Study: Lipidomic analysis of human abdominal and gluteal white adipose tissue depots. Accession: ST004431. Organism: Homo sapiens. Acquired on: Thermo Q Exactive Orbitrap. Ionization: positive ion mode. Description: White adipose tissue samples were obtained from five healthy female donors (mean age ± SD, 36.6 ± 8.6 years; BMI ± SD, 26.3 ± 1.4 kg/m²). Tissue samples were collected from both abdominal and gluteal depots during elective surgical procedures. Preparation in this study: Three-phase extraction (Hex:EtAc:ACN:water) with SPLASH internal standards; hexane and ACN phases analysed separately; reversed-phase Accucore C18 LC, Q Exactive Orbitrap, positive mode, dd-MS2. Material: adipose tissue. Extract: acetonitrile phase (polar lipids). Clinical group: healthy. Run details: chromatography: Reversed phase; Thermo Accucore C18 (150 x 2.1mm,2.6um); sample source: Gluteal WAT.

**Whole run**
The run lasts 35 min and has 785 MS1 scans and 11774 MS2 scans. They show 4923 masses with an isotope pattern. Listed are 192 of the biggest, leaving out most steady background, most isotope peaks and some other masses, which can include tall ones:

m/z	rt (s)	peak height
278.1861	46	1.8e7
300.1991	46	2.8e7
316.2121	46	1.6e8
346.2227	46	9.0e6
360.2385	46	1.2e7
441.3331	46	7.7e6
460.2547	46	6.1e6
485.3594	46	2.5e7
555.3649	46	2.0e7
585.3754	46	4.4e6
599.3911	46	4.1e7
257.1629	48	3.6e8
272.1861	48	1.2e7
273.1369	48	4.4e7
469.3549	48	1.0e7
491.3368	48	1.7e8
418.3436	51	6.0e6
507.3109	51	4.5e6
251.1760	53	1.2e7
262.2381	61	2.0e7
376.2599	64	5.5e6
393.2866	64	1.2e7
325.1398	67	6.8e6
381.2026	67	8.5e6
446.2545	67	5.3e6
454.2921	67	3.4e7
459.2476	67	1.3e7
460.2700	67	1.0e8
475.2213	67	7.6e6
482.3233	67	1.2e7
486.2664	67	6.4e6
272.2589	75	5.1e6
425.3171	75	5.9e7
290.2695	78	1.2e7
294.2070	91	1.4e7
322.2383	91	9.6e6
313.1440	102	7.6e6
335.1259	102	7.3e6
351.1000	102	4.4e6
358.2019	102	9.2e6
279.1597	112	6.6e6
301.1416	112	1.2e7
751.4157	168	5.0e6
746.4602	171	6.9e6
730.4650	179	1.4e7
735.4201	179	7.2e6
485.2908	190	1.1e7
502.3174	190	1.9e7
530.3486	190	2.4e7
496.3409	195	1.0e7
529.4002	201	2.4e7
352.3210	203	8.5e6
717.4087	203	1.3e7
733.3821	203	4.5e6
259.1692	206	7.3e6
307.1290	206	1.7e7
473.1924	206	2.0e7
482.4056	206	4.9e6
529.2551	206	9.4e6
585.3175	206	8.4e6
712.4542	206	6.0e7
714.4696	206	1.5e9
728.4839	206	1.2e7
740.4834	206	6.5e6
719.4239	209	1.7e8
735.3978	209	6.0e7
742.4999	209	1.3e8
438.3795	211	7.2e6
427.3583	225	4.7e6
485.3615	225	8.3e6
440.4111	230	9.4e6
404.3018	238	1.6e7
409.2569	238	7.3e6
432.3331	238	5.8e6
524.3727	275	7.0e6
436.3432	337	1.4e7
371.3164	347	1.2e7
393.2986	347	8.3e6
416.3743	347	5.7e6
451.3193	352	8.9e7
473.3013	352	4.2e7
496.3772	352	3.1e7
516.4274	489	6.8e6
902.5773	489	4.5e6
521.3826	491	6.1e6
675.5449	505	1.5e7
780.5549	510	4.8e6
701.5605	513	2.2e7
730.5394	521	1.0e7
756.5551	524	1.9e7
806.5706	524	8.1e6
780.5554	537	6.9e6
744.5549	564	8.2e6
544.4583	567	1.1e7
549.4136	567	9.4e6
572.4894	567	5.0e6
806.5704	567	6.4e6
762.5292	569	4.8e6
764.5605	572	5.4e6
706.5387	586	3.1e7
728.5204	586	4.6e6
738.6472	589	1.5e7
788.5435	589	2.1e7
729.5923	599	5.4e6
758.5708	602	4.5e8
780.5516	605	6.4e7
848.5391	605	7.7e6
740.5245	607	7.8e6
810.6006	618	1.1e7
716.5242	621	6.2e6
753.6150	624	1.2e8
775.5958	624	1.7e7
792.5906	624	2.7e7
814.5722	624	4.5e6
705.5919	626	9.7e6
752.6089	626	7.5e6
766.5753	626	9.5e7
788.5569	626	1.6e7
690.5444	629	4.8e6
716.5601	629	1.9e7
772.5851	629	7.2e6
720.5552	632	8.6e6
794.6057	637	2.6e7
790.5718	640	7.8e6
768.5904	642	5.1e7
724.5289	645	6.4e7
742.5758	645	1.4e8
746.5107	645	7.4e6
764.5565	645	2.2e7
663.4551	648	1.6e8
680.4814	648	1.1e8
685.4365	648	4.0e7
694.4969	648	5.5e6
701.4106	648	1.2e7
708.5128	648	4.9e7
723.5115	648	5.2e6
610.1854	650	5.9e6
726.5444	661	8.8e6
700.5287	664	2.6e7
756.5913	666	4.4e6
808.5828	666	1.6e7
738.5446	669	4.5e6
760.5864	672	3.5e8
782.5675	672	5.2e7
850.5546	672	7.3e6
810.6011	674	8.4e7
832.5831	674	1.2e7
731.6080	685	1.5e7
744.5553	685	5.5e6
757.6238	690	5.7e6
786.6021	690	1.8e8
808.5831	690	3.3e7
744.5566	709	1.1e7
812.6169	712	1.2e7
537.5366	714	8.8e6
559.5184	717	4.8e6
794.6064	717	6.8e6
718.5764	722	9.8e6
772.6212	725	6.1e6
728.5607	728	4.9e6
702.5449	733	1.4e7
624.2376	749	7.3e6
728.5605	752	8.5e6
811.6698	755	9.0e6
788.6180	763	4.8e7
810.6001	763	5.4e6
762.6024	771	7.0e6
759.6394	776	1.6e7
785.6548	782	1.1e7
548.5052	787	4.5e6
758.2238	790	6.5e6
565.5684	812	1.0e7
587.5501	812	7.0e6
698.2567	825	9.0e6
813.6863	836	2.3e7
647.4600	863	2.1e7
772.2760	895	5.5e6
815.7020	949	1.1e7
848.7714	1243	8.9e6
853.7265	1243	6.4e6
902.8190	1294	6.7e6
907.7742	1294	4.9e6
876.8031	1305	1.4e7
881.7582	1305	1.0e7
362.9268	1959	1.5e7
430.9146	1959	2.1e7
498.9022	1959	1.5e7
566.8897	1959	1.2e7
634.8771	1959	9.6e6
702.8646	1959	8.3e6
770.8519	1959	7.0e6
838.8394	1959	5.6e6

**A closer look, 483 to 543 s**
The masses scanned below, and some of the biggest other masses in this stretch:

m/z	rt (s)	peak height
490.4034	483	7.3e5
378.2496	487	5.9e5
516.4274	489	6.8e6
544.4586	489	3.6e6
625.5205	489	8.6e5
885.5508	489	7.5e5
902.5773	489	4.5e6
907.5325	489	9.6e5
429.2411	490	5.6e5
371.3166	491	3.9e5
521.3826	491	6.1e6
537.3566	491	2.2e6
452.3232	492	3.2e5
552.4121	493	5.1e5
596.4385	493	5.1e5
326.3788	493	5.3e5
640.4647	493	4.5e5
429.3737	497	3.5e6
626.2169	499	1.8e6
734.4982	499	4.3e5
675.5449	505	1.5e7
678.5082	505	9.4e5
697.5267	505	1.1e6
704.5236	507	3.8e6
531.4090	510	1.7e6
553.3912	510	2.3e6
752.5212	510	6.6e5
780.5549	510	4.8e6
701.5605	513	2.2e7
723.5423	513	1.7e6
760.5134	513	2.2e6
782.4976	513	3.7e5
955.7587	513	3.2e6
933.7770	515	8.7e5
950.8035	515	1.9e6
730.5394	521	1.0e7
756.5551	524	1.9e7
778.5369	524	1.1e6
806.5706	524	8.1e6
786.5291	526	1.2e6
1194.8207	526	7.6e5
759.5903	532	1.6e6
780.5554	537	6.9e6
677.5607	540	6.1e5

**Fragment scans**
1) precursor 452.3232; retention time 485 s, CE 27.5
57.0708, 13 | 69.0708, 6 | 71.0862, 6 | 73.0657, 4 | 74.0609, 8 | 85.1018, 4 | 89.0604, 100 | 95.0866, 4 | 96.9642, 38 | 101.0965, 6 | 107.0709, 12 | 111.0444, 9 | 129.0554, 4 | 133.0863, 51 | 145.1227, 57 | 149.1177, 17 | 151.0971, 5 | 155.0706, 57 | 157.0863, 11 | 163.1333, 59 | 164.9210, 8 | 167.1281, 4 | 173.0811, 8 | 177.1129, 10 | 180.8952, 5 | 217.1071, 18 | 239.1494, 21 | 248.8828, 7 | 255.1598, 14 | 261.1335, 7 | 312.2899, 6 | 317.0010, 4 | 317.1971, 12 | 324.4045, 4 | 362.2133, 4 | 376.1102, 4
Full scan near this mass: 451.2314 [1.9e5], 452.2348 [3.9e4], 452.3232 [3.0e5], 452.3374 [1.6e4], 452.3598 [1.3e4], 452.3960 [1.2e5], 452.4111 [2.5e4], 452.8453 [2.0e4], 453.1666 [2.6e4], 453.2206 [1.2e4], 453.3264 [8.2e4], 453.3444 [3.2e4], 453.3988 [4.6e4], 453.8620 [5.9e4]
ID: [M+NH4]+ of C22H42O8, probably Bis[2-(2-butoxyethoxy)ethyl] hexandioate, CCCCOCCOCCOC(=O)CCCCC(=O)OCCOCCOCCCC.
Possible structures for C22H42O8 [M+NH4]+ (probability):
- Bis[2-(2-butoxyethoxy)ethyl] hexandioate, CCCCOCCOCCOC(=O)CCCCC(=O)OCCOCCOCCCC (71%)
- something else (29%)
Peaks:
- 57.0708: C4H9+ (piece *CCCC)
- 69.0708: C5H9+
- 71.0862: C5H11+
- 73.0657: C4H9O+ (piece *OCCCC)
- 89.0604: C4H9O2+
- 101.0965: C6H13O+ (piece *CCOCCCC)
- 107.0709: C4H11O3+
- 111.0444: C6H7O2+
- 129.0554: C6H9O3+
- 133.0863: C6H13O3+
- 145.1227: C8H17O2+ (piece *CCOCCOCCCC)
- 149.1177: C7H17O3+
- 151.0971: C6H15O4+
- 155.0706: C8H11O3+
- 157.0863: C8H13O3+
- 163.1333: C8H19O3+ (piece *OCCOCCOCCCC)
- 173.0811: C8H13O4+
- 177.1129: C8H17O4+
- 217.1071: C10H17O5+
- 239.1494: C10H23O6+
- 312.2899: C19H38NO2+

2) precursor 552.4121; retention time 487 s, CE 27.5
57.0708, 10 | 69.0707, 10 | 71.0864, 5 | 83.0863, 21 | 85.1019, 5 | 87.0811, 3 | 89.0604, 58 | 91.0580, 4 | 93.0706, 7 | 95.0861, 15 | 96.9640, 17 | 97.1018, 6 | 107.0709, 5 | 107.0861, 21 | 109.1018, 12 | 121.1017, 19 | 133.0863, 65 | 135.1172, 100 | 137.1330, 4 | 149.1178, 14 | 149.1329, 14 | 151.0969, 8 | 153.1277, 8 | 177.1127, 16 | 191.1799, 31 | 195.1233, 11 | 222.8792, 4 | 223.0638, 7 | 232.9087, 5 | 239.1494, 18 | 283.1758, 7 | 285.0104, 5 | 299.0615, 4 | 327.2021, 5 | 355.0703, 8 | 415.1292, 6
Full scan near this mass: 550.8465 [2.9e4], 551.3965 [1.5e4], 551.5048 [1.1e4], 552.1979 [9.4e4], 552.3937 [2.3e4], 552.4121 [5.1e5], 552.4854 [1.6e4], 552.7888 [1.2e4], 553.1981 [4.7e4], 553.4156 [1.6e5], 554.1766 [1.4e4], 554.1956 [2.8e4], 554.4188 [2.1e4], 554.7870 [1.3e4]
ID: Best ion formula, uncertain: C28H58NO9+.
Peaks:
- 57.0708: C4H9+
- 69.0707: C5H9+
- 71.0864: C5H11+
- 83.0863: C6H11+
- 85.1019: C6H13+
- 89.0604: C4H9O2+
- 93.0706: C7H9+
- 95.0861: C7H11+
- 97.1018: C7H13+
- 107.0709: C4H11O3+
- 107.0861: C8H11+
- 109.1018: C8H13+
- 121.1017: C9H13+
- 133.0863: C6H13O3+
- 135.1172: C10H15+
- 149.1178: C7H17O3+
- 149.1329: C11H17+
- 151.0969: C6H15O4+
- 153.1277: C10H17O+
- 177.1127: C8H17O4+
- 191.1799: C14H23+
- 195.1233: C8H19O5+
- 239.1494: C10H23O6+
- 283.1758: C12H27O7+
- 327.2021: C14H31O8+

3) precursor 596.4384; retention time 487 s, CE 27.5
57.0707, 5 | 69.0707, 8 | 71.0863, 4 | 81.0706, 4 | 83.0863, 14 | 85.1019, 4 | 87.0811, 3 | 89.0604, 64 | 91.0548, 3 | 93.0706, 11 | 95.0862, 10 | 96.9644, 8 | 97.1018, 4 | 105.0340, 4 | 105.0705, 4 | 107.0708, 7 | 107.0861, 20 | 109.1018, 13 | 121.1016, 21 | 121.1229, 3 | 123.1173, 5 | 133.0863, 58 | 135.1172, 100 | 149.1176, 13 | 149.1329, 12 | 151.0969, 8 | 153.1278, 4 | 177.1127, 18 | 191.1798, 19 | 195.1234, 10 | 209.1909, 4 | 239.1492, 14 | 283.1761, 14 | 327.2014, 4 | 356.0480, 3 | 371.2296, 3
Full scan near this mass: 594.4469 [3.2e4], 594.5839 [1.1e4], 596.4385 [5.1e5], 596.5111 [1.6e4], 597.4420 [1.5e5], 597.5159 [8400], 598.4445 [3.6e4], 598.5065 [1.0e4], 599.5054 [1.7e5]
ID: Best ion formula, uncertain: C30H62NO10+.
Peaks:
- 57.0707: C4H9+
- 69.0707: C5H9+
- 83.0863: C6H11+
- 89.0604: C4H9O2+
- 93.0706: C7H9+
- 95.0862: C7H11+
- 107.0708: C4H11O3+
- 107.0861: C8H11+
- 109.1018: C8H13+
- 121.1016: C9H13+
- 123.1173: C9H15+
- 133.0863: C6H13O3+
- 135.1172: C10H15+
- 149.1176: C7H17O3+
- 149.1329: C11H17+
- 151.0969: C6H15O4+
- 153.1278: C10H17O+
- 177.1127: C8H17O4+
- 191.1798: C14H23+
- 195.1234: C8H19O5+
- 209.1909: C14H25O+
- 239.1492: C10H23O6+
- 283.1761: C12H27O7+

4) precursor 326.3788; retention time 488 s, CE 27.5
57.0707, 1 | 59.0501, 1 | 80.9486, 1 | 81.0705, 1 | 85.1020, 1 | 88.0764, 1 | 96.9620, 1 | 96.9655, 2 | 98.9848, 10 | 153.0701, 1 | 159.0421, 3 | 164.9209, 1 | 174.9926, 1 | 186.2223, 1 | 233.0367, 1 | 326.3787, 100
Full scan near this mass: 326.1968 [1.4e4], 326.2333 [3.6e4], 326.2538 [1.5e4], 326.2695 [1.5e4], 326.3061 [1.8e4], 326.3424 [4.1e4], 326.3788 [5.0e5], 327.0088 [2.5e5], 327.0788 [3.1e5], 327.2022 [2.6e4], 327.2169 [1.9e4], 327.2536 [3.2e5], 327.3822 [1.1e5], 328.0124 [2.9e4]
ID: Best ion formula, uncertain: C22H48N+.

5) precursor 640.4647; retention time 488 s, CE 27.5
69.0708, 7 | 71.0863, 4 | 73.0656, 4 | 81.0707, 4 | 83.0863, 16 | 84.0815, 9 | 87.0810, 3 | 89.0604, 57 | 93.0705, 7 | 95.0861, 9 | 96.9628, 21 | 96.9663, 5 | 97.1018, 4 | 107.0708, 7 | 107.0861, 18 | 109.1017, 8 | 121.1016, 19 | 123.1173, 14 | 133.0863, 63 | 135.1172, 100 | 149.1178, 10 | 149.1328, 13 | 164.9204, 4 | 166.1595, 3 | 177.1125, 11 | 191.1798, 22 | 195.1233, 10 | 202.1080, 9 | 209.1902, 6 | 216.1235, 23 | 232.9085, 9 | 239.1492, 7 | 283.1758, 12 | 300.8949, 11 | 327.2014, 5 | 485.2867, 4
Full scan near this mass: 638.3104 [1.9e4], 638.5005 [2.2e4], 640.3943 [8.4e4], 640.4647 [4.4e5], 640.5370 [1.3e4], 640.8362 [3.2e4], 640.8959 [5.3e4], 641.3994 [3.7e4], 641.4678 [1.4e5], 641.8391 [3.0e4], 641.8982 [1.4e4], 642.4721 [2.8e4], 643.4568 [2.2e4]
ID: Best ion formula, uncertain: C32H66NO11+. The call may need more than this one scan.
Peaks:
- 69.0708: C5H9+
- 81.0707: C6H9+
- 83.0863: C6H11+
- 89.0604: C4H9O2+
- 93.0705: C7H9+
- 95.0861: C7H11+
- 97.1018: C7H13+
- 107.0708: C4H11O3+
- 107.0861: C8H11+
- 109.1017: C8H13+
- 121.1016: C9H13+
- 123.1173: C9H15+
- 133.0863: C6H13O3+
- 135.1172: C10H15+
- 149.1178: C7H17O3+
- 149.1328: C11H17+
- 177.1125: C8H17O4+
- 191.1798: C14H23+
- 195.1233: C8H19O5+
- 202.1080: C9H16NO4+
- 209.1902: C14H25O+
- 216.1235: C10H18NO4+
- 239.1492: C10H23O6+
- 283.1758: C12H27O7+
- 327.2014: C14H31O8+

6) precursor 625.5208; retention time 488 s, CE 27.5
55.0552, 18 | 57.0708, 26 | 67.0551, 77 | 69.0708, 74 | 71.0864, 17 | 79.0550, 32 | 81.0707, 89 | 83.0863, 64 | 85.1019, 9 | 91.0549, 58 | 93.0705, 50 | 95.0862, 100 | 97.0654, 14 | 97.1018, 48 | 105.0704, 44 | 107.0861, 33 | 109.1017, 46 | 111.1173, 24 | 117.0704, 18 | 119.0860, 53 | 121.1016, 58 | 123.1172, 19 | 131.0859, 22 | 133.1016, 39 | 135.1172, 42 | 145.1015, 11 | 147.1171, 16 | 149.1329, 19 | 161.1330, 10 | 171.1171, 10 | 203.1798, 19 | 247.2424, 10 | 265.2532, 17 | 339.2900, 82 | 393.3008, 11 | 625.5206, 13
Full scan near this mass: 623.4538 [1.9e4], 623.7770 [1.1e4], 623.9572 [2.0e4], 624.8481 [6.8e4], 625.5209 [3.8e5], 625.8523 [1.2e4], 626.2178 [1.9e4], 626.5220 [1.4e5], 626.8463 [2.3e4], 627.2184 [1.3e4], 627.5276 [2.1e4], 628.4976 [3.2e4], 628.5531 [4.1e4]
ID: C41H69O4+; most likely C41H70O5 as [M+H-H2O]+. No structure assigned. Likely class: Glycerolipids.
Peaks:
- 55.0552: C4H7+
- 57.0708: C4H9+
- 67.0551: C5H7+
- 69.0708: C5H9+
- 71.0864: C5H11+
- 79.0550: C6H7+
- 81.0707: C6H9+
- 83.0863: C6H11+
- 85.1019: C6H13+
- 91.0549: C7H7+
- 93.0705: C7H9+
- 95.0862: C7H11+
- 97.0654: C6H9O+
- 97.1018: C7H13+
- 105.0704: C8H9+
- 107.0861: C8H11+
- 109.1017: C8H13+
- 111.1173: C8H15+
- 117.0704: C9H9+
- 119.0860: C9H11+
- 121.1016: C9H13+
- 123.1172: C9H15+
- 131.0859: C10H11+
- 133.1016: C10H13+
- 135.1172: C10H15+
- 145.1015: C11H13+
- 147.1171: C11H15+
- 149.1329: C11H17+
- 161.1330: C12H17+
- 171.1171: C13H15+
- 203.1798: C15H23+
- 247.2424: C18H31+
- 265.2532: C18H33O+
- 339.2900: C21H39O3+
- 393.3008: C24H41O4+
- 625.5206: C41H69O4+ (precursor)

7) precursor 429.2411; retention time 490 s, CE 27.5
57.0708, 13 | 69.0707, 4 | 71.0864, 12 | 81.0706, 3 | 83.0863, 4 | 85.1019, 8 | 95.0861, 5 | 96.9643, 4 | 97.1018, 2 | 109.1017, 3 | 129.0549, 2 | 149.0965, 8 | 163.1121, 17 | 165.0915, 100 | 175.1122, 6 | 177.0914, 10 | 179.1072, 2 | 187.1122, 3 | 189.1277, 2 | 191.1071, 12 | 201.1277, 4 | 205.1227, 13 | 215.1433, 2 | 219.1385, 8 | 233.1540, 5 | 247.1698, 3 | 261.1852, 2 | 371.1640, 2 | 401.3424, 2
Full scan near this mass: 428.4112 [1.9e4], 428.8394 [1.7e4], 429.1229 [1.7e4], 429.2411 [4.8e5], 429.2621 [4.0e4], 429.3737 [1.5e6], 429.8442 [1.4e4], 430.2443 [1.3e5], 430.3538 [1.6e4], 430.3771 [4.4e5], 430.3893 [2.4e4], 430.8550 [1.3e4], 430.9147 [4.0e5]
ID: Tentatively 9'-Carboxy-alpha-chromanol, Cc1c(C)c2c(c(C)c1O)CCC(C)(CCCC(C)CCCC(C)C(=O)O)O2 (C24H38O4, [M+K]+). A better scan would help confirm this. The spectrum may be mixed.
Possible structures for C24H38O4 [M+K]+ (probability):
- 9'-Carboxy-alpha-chromanol, Cc1c(C)c2c(c(C)c1O)CCC(C)(CCCC(C)CCCC(C)C(=O)O)O2 (56%)
- something else (44%)
Peaks:
- 57.0708: C4H9+
- 71.0864: C5H11+
- 83.0863: C6H11+
- 85.1019: C6H13+
- 95.0861: C7H11+
- 149.0965: C10H13O+
- 163.1121: C11H15O+
- 165.0915: C10H13O2+
- 175.1122: C12H15O+
- 177.0914: C11H13O2+
- 191.1071: C12H15O2+
- 201.1277: C14H17O+
- 205.1227: C13H17O2+
- 219.1385: C14H19O2+
- 233.1540: C15H21O2+

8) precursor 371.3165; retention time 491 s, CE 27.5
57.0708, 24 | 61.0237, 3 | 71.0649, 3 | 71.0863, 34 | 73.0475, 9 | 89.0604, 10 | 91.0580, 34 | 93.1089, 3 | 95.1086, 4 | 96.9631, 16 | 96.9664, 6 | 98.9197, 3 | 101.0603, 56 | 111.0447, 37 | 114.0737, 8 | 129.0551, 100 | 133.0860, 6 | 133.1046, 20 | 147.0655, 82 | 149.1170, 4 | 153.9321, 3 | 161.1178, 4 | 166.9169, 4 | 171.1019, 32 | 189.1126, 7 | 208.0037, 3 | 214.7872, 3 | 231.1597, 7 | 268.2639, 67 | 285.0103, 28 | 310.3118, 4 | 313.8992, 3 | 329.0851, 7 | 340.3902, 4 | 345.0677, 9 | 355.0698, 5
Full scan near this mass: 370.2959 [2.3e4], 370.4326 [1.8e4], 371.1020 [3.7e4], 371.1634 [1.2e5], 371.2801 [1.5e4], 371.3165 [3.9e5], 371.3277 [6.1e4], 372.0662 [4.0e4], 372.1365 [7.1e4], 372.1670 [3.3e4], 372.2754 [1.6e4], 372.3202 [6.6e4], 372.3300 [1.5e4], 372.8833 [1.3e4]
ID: Tentatively Di(2-ethylhexyl) adipate, CCCCC(CC)COC(=O)CCCCC(=O)OCC(CC)CCCC (C22H42O4, [M+H]+).
Possible structures for C22H42O4 [M+H]+ (probability):
- Di(2-ethylhexyl) adipate, CCCCC(CC)COC(=O)CCCCC(=O)OCC(CC)CCCC (67%)
- Dioctyl adipate, CCCCCCCCOC(=O)CCCCC(=O)OCCCCCCCC (8%)
- something else (25%)
Peaks:
- 57.0708: C4H9+
- 71.0863: C5H11+
- 101.0603: C5H9O2+
- 111.0447: C6H7O2+
- 129.0551: C6H9O3+
- 147.0655: C6H11O4+
- 161.1178: C8H17O3+
- 171.1019: C9H15O3+
- 189.1126: C9H17O4+
- 231.1597: C12H23O4+

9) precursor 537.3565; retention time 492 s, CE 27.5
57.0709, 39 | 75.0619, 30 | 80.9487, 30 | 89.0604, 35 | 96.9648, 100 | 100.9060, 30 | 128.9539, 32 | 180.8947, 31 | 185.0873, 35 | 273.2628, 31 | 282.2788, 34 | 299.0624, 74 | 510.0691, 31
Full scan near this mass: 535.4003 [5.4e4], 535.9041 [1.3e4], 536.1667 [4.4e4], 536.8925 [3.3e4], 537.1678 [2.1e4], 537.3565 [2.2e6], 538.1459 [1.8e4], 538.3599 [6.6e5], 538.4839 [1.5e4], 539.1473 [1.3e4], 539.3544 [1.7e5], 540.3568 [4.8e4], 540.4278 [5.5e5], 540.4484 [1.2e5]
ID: Ion formula C29H54KO6+; adduct and structure open. This ion alone may not settle the call. Much of the strong signal is not assigned to this ion.

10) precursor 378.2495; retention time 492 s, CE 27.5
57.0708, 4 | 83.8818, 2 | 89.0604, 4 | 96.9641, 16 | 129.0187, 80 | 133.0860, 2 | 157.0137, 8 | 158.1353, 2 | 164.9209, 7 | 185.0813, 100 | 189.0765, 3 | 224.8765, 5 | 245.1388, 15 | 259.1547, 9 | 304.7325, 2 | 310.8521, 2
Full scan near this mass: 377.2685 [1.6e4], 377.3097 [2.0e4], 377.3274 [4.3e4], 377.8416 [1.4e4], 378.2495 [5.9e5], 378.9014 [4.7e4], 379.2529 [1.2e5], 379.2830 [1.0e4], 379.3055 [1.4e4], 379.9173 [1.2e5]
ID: [M+NH4]+ of C18H32O7, probably Tributyl citrate, CCCCOC(=O)CC(O)(CC(=O)OCCCC)C(=O)OCCCC.
Possible structures for C18H32O7 [M+NH4]+ (probability):
- Tributyl citrate, CCCCOC(=O)CC(O)(CC(=O)OCCCC)C(=O)OCCCC (73%)
- tris(2-methylpropyl) 2-hydroxypropane-1,2,3-tricarboxylate, CC(C)COC(=O)CC(O)(CC(=O)OCC(C)C)C(=O)OCC(C)C (5%)
- dibutyl 2-(1-butylperoxyethenyl)-2-hydroxybutanedioate, C=C(OOCCCC)C(O)(CC(=O)OCCCC)C(=O)OCCCC (3%)
- something else (19%)
Peaks:
- 57.0708: C4H9+ (piece *CCCC)
- 89.0604: C4H9O2+
- 129.0187: C5H5O4+
- 157.0137: C6H5O5+
- 185.0813: C9H13O4+
- 245.1388: C12H21O5+ (piece *C(O)(CC(=O)OCCCC)C(=O)OCCCC)
- 259.1547: C13H23O5+

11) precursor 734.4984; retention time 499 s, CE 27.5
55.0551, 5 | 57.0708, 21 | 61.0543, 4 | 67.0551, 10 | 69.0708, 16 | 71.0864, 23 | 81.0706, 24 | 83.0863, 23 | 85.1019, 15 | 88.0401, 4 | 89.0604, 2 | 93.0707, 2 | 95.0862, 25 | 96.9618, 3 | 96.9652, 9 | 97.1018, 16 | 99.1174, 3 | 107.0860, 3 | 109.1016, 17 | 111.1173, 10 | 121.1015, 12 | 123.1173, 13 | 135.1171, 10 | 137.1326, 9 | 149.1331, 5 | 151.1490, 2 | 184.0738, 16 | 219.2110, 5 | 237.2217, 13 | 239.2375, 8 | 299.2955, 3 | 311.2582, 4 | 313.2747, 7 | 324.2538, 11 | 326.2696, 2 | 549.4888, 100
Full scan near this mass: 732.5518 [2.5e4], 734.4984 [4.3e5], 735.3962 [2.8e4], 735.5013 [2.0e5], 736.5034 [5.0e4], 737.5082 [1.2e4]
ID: [M+H]+ of PS 32:1, C38H72NO10P (rule-based lipid annotation).
Peaks:
- 55.0551: C4H7+
- 57.0708: C4H9+
- 67.0551: C5H7+
- 69.0708: C5H9+
- 71.0864: C5H11+
- 81.0706: C6H9+
- 83.0863: C6H11+
- 85.1019: C6H13+
- 95.0862: C7H11+
- 97.1018: C7H13+
- 109.1016: C8H13+
- 111.1173: C8H15+
- 121.1015: C9H13+
- 123.1173: C9H15+
- 135.1171: C10H15+
- 137.1326: C10H17+
- 149.1331: C11H17+
- 219.2110: C16H27+
- 237.2217: C16H29O+
- 239.2375: C16H31O+
- 311.2582: C19H35O3+
- 313.2747: C19H37O3+
- 324.2538: C19H34NO3+
- 549.4888: C35H65O4+

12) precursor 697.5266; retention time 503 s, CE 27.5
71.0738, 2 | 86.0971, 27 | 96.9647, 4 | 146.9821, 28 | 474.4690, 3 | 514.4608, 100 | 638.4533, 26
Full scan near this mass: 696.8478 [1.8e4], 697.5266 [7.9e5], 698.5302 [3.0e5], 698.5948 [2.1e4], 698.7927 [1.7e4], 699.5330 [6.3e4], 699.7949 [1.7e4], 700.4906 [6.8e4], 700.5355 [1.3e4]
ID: Lipid SM 32:1;O2 (C37H75N2O6P, [M+Na]+); chains and positions are not fixed.
Peaks:
- 86.0971: C5H12N+
- 146.9821: C2H5NaO4P+
- 514.4608: C32H61NNaO2+
- 638.4533: C34H66NNaO6P+

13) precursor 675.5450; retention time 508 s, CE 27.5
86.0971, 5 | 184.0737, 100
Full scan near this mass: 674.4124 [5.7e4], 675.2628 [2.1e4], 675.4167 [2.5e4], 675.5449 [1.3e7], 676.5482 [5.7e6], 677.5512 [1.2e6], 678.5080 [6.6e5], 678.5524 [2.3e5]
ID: Comes out with scan 12, and together they fit one molecule, C37H75N2O6P, as [M+Na]+ there and [M+H]+ here. SM 32:1;O2, C37H75N2O6P, [M+H]+; sphingomyelin by its class-specific fragments.
Peaks:
- 86.0971: C5H12N+
- 184.0737: C5H15NO4P+

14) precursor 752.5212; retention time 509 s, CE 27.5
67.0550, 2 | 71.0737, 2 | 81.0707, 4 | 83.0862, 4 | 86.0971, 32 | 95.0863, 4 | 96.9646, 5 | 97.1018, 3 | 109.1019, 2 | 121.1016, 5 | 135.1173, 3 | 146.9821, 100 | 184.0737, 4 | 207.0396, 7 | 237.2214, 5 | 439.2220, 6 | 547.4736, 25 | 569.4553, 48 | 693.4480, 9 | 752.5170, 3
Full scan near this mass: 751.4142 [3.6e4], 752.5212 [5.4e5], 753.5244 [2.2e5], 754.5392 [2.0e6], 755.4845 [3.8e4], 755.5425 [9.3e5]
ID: Ion formula C40H76NNaO8P+; adduct and structure open. Likely class: Glycerophospholipids.
Peaks:
- 81.0707: C6H9+
- 86.0971: C5H12N+
- 95.0863: C7H11+
- 121.1016: C9H13+
- 146.9821: C2H5NaO4P+
- 207.0396: C5H13NaO5P+
- 237.2214: C16H29O+
- 547.4736: C35H63O4+
- 693.4480: C37H67NaO8P+
- 752.5170: C40H76NNaO8P+ (precursor)

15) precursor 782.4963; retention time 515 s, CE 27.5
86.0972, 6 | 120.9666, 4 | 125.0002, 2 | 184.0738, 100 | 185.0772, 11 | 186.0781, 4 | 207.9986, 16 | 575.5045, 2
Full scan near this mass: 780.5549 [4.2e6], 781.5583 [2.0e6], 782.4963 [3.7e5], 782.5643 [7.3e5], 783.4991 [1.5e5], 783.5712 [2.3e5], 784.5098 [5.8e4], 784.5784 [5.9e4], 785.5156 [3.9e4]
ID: Ion formula C40H74NNaO10P+; adduct and structure open. Likely class: Glycerophospholipids. This ion alone may not settle the call.
Peaks:
- 86.0972: C5H12N+
- 207.9986: C3H8NNaO6P+

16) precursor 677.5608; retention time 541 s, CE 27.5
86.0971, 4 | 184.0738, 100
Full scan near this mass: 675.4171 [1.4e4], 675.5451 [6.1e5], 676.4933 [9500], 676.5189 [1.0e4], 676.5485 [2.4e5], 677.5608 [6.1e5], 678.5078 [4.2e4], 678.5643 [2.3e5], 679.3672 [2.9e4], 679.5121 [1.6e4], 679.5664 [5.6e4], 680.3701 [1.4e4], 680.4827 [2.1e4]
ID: SM 32:0;O2, C37H77N2O6P, [M+H]+; sphingomyelin by its class-specific fragments.
Peaks:
- 86.0971: C5H12N+
- 184.0738: C5H15NO4P+

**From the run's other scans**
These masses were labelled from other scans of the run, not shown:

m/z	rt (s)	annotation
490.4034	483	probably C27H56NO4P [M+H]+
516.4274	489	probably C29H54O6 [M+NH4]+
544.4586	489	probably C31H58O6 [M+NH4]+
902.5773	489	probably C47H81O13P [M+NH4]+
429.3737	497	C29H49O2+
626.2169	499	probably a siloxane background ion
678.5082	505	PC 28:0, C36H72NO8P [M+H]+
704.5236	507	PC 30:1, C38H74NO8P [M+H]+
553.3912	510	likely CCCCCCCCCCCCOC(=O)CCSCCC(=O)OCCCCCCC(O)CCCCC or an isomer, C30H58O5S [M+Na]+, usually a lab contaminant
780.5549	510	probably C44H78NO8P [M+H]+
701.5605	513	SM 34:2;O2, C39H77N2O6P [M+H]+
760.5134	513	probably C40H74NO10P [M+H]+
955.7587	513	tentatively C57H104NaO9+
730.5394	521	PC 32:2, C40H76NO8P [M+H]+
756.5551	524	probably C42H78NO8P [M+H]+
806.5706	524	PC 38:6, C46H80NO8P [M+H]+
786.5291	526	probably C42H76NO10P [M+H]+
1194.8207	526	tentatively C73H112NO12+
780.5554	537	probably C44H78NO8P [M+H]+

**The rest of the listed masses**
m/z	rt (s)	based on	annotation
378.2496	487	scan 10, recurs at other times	likely Tributyl citrate, C18H32O7 [M+NH4]+, usually a lab contaminant (perhaps background, or a peak's tail)
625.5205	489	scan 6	probably C41H70O5 [M+H-H2O]+
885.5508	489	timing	probably [M+H]+ of the molecule that gives 902.5773 (C47H81O13P)
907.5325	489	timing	probably [M+Na]+ of the molecule that gives 902.5773 (C47H81O13P)
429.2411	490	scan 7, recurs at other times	tentatively 9'-Carboxy-alpha-chromanol, C24H38O4 [M+K]+ (the spectrum may be mixed) (perhaps background, or a peak's tail)
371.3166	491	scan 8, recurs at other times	tentatively Di(2-ethylhexyl) adipate, C22H42O4 [M+H]+, usually a lab contaminant (perhaps background, or a peak's tail)
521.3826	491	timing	probably [M+Na]+ of the molecule that gives 516.4274 (C29H54O6)
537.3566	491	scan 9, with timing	probably [M+K]+ of the molecule that gives 516.4274 (C29H54O6)
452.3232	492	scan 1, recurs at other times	likely Bis[2-(2-butoxyethoxy)ethyl] hexandioate, C22H42O8 [M+NH4]+, usually a lab contaminant (perhaps background, or a peak's tail)
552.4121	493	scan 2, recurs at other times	tentatively C28H58NO9+ (perhaps background, or a peak's tail)
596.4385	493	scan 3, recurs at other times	tentatively C30H62NO10+ (perhaps background, or a peak's tail)
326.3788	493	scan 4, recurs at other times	tentatively C22H48N+ (perhaps background, or a peak's tail)
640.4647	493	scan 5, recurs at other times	tentatively C32H66NO11+ (perhaps background, or a peak's tail)
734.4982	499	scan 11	PS 32:1, C38H72NO10P [M+H]+
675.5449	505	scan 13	SM 32:1;O2, C37H75N2O6P [M+H]+
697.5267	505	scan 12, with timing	probably [M+Na]+ of the molecule that gives 675.5449 (SM 32:1;O2)
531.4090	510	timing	probably [M+H]+ of the molecule that gives 553.3912 (likely CCCCCCCCCCCCOC(=O)CCSCCC(=O)OCCCCCCC(O)CCCCC or an isomer), usually a lab contaminant
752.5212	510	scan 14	C40H76NNaO8P+
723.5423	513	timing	probably [M+Na]+ of the molecule that gives 701.5605 (SM 34:2;O2)
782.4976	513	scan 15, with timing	probably [M+Na]+ of the molecule that gives 760.5134 (C40H74NO10P)
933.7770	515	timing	probably [M+H]+ of the molecule that gives 955.7587 (tentatively C57H104O9)
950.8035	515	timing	probably [M+NH4]+ of the molecule that gives 955.7587 (tentatively C57H104O9)
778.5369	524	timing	probably [M+Na]+ of the molecule that gives 756.5551 (C42H78NO8P)
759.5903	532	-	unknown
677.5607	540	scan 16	SM 32:0;O2, C37H77N2O6P [M+H]+

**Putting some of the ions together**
- At 489 s, 3 masses probably come from one molecule, C29H54O6: 516.4274 [M+NH4]+, 521.3826 [M+Na]+ and 537.3566 [M+K]+.
- At 489 s, 3 masses probably come from one molecule, C47H81O13P: 902.5773 [M+NH4]+, 885.5508 [M+H]+ and 907.5325 [M+Na]+.
- At 505 s, 2 masses probably come from one molecule, SM 32:1;O2 (C37H75N2O6P): 675.5449 [M+H]+ and 697.5267 [M+Na]+.
- At 510 s, 2 masses probably come from one molecule, likely CCCCCCCCCCCCOC(=O)CCSCCC(=O)OCCCCCCC(O)CCCCC or an isomer (C30H58O5S), usually a lab contaminant: 553.3912 [M+Na]+ and 531.4090 [M+H]+.
- At 513 s, 2 masses probably come from one molecule, SM 34:2;O2 (C39H77N2O6P): 701.5605 [M+H]+ and 723.5423 [M+Na]+.
- At 513 s, 2 masses probably come from one molecule, C40H74NO10P: 760.5134 [M+H]+ and 782.4976 [M+Na]+.
- At 513 s, 3 masses probably come from one molecule, C57H104O9: 955.7587 [M+Na]+, 933.7770 [M+H]+ and 950.8035 [M+NH4]+.
- At 524 s, 2 masses probably come from one molecule, C42H78NO8P: 756.5551 [M+H]+ and 778.5369 [M+Na]+.